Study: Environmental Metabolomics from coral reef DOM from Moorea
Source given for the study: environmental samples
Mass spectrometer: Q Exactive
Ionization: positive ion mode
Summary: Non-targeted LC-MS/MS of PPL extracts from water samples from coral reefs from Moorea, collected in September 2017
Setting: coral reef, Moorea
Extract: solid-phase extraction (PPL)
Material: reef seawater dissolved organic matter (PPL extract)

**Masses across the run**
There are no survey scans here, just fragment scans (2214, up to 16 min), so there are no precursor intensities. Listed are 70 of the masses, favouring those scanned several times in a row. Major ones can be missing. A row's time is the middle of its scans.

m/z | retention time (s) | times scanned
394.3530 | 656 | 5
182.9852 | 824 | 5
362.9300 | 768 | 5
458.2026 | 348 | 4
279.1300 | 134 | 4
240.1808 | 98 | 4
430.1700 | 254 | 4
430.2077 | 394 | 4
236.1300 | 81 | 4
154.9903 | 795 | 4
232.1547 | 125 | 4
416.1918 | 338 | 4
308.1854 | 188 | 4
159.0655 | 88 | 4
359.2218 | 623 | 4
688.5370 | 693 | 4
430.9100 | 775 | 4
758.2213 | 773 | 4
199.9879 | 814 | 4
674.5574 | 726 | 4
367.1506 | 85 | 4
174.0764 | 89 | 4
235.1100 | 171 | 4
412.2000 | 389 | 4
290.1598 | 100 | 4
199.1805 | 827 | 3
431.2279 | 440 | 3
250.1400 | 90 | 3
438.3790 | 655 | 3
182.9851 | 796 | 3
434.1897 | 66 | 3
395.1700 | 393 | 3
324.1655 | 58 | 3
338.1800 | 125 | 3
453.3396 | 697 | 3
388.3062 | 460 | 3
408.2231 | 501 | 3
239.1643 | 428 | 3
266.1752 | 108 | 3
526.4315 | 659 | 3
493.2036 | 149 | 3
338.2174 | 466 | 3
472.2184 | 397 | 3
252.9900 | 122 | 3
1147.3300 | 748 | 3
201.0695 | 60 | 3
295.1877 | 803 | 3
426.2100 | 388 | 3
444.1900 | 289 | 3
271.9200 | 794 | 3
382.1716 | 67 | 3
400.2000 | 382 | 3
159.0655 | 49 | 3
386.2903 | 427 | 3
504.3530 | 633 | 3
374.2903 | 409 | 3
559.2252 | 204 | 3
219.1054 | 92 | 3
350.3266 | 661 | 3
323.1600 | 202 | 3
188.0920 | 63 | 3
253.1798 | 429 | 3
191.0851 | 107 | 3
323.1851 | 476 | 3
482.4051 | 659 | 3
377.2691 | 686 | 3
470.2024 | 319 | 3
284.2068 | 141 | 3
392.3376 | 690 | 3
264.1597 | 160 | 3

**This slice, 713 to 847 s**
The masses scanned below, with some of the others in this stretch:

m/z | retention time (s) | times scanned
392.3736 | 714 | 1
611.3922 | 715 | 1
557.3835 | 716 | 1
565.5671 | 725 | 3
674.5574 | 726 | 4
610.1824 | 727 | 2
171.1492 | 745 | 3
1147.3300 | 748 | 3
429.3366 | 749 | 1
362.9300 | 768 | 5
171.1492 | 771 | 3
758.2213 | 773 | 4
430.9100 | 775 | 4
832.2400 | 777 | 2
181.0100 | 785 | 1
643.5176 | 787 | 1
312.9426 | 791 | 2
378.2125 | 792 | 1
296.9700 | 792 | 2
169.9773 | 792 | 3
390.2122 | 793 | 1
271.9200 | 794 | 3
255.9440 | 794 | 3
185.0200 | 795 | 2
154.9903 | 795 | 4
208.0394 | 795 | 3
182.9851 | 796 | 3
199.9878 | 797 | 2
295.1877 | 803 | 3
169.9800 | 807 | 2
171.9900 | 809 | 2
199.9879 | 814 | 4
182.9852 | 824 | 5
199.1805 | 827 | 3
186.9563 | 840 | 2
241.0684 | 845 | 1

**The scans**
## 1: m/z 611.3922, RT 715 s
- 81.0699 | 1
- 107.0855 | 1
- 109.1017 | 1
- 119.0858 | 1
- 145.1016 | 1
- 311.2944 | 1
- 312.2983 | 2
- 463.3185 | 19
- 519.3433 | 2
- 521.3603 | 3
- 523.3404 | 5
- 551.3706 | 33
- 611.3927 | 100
Peaks explained: 551.3706 C33H52NaO5+, 523.3404 C31H48NaO5+, 521.3603 C32H50NaO4+, 519.3433 C32H48NaO4+, 463.3185 C29H44NaO3+, 81.0699 C6H9+. Likely formula C35H56O7 ([M+Na]+, ion C35H56NaO7+). Estimated probability 0.96.

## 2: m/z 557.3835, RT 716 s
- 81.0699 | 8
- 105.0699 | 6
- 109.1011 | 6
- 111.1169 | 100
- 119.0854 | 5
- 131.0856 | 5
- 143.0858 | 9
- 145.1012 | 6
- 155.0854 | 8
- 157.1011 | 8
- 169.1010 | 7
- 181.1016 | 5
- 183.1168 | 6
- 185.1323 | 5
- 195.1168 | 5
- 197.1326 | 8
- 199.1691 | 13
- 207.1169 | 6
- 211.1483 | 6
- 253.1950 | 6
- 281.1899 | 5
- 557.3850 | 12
Fragments: 199.1691 C12H23O2+, 143.0858 C11H11+, 111.1169 C8H15+. Ion formula C34H53O6+; adduct and structure open. Estimated probability 0.98.

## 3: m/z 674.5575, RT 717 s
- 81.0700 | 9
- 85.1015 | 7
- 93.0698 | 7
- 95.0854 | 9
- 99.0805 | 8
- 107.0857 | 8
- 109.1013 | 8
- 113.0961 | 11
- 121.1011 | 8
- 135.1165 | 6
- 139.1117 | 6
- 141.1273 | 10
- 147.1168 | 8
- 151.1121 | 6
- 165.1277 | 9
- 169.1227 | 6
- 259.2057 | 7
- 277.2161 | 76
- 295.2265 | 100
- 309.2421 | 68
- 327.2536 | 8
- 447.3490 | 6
Fragments: 309.2421 C19H33O3+, 295.2265 C18H31O3+, 277.2161 C18H29O2+, 113.0961 C7H13O+. Ion formula C38H76NO8+; adduct and structure open. Estimated probability 0.97.

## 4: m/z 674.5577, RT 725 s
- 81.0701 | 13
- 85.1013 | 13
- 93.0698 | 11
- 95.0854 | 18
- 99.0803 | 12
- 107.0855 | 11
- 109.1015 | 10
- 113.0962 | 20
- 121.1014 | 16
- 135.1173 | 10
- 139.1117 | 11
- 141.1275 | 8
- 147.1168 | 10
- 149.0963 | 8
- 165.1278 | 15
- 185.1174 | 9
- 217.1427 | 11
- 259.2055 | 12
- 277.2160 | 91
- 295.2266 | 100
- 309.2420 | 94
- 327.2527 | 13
Fragment formulas: 309.2420 C19H33O3+, 295.2266 C18H31O3+. Likely formula C38H72O8 ([M+NH4]+, ion C38H76NO8+). Estimated probability 0.97.

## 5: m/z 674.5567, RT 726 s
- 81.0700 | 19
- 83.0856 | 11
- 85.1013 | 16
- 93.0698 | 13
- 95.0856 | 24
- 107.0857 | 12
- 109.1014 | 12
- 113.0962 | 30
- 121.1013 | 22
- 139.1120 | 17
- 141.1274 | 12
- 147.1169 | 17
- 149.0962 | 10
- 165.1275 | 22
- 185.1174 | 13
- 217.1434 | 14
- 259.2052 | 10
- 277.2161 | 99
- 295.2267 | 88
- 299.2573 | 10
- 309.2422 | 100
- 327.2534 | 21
Assigned product ions: 309.2422 C19H33O3+, 277.2161 C18H29O2+. Ion formula C38H76NO8+; adduct and structure open. Estimated probability 0.97.

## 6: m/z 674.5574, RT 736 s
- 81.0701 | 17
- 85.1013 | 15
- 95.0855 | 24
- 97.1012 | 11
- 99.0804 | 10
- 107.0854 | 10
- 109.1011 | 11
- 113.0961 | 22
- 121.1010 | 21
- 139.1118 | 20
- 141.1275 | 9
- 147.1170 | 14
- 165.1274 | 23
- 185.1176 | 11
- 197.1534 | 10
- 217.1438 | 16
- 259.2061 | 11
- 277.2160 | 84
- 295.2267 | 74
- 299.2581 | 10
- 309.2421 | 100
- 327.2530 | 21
Assigned ions: 309.2421 C19H33O3+, 295.2267 C18H31O3+, 277.2160 C18H29O2+, 95.0855 C7H11+. Ion formula C38H76NO8+; adduct and structure open. Estimated probability 0.97.

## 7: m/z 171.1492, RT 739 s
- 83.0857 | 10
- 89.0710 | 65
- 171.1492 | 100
Assigned ions: 89.0710 C3H9N2O+, 83.0857 C6H11+. Likely formula C9H18N2O ([M+H]+, ion C9H19N2O+). Estimated probability 0.94.
Candidates for C9H18N2O [M+H]+, with the chance of each: 2-amino-N-cyclohexylpropanamide, CC(N)C(=O)NC1CCCCC1 (8%) | 2-(methylamino)-N-(1-methylcyclopentyl)acetamide, CNCC(=O)NC1(C)CCCC1 (4%) | 1-Cyclohexyl-3-ethylurea, CCNC(=O)NC1CCCCC1 (4%) | something else (84%)

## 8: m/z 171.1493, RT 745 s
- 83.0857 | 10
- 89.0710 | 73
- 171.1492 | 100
Assigned ions: 89.0710 C3H9N2O+, 83.0857 C6H11+. Likely formula C9H18N2O ([M+H]+, ion C9H19N2O+). Estimated probability 0.94.
Candidates for C9H18N2O [M+H]+, with the chance of each: 2-amino-N-cyclohexylpropanamide, CC(N)C(=O)NC1CCCCC1 (8%) | 2-(methylamino)-N-(1-methylcyclopentyl)acetamide, CNCC(=O)NC1(C)CCCC1 (4%) | 1-Cyclohexyl-3-ethylurea, CCNC(=O)NC1CCCCC1 (4%) | something else (84%)

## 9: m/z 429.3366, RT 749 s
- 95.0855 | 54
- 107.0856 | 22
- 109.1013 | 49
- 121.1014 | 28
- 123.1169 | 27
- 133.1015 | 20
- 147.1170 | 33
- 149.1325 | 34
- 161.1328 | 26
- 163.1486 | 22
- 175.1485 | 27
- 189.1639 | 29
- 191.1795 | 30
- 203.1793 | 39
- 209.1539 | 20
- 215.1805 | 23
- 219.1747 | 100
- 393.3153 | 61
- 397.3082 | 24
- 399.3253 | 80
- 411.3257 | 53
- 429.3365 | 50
Assigned product ions: 399.3253 C27H43O2+, 393.3153 C28H41O+, 219.1747 C15H23O+. Ion formula C28H45O3+; adduct and structure open. Estimated probability 0.99.

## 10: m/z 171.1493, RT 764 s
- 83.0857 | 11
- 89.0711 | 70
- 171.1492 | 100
Peaks explained: 89.0711 C3H9N2O+, 83.0857 C6H11+. Likely formula C9H18N2O ([M+H]+, ion C9H19N2O+). Estimated probability 0.95.

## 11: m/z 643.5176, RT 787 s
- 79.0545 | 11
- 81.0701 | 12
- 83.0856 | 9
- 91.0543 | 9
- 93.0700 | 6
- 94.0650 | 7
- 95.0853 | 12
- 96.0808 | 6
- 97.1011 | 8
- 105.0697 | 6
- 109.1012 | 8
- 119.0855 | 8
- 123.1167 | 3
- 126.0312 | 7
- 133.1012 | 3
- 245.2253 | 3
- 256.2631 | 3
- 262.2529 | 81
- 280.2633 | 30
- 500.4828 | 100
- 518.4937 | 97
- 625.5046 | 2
Fragments: 518.4937 C34H64NO2+, 500.4828 C34H62NO+, 280.2633 C18H34NO+, 262.2529 C18H32N+, 95.0853 C7H11+, 81.0701 C6H9+. Likely formula C36H71N2O5P ([M+H]+, ion C36H72N2O5P+). Estimated probability 0.72.
Candidates for C36H71N2O5P [M+H]+, with the chance of each: CCCCCCCCCC=CCCC=CC(O)C(COP(=O)(O)CCN)NC(=O)CCCCCCCCCCCCCCC (34%) | something else (66%)

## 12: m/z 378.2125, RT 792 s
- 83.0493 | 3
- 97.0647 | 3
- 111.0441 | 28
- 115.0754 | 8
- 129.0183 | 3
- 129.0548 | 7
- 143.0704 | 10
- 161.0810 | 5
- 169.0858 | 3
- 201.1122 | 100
Peaks explained: 201.1122 C10H17O4+, 161.0810 C7H13O4+, 143.0704 C7H11O3+, 129.0548 C6H9O3+, 115.0754 C6H11O2+, 111.0441 C6H7O2+. Likely formula C17H28O8 ([M+NH4]+, ion C17H32NO8+). Estimated probability 1.00.

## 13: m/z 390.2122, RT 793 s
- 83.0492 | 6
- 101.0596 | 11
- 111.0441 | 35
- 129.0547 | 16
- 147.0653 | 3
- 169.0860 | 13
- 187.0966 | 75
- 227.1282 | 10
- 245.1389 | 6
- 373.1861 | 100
Peaks explained: 373.1861 C18H29O8+, 187.0966 C9H15O4+. Ion formula C18H32NO8+; adduct and structure open. Estimated probability 1.00.

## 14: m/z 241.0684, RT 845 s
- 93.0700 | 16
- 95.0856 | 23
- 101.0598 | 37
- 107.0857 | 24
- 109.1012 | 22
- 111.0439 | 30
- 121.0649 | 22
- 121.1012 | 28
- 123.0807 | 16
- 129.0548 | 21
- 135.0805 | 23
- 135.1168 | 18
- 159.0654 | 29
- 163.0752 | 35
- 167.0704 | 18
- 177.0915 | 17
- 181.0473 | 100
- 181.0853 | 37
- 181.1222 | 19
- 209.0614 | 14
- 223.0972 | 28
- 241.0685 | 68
Peaks explained: 181.0473 C7H10NaO4+, 101.0598 C5H9O2+. Likely formula C9H14O6 ([M+Na]+, ion C9H14NaO6+). Estimated probability 0.98.
Candidates for C9H14O6 [M+Na]+, with the chance of each: triacetin, CC(=O)OCC(COC(C)=O)OC(C)=O (16%) | something else (84%)

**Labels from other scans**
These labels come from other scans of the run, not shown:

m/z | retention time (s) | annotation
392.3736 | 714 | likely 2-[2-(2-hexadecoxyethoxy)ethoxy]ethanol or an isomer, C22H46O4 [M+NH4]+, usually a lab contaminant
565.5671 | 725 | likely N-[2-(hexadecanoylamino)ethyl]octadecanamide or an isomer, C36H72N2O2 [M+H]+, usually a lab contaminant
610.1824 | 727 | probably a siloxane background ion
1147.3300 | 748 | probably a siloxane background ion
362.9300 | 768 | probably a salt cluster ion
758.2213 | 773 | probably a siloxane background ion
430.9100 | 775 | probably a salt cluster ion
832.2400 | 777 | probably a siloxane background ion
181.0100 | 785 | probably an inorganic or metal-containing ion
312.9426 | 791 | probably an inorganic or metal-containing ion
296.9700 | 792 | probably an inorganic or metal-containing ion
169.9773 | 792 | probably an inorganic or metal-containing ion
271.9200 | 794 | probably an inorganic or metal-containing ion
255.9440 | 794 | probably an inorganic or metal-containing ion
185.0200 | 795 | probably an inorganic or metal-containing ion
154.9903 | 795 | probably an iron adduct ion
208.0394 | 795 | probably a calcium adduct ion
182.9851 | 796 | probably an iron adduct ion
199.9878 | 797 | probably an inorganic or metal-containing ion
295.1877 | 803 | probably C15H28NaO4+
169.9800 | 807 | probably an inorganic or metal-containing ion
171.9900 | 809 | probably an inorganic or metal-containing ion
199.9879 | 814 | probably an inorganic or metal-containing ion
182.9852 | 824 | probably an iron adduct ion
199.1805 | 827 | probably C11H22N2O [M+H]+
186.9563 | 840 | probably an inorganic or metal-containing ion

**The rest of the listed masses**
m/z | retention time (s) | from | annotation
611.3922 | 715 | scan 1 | probably C35H56O7 [M+Na]+
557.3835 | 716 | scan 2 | C34H53O6+
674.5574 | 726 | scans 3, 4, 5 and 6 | probably C38H72O8 [M+NH4]+
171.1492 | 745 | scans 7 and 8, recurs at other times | probably C9H18N2O [M+H]+ (perhaps background, or a peak's tail)
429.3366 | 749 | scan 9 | C28H45O3+
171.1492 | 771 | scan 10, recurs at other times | probably C9H18N2O [M+H]+ (perhaps background, or a peak's tail)
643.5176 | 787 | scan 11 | probably C36H71N2O5P [M+H]+
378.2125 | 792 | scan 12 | probably C17H28O8 [M+NH4]+
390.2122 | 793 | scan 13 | C18H32NO8+
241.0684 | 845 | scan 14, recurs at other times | probably C9H14O6 [M+Na]+ (perhaps background, or a peak's tail)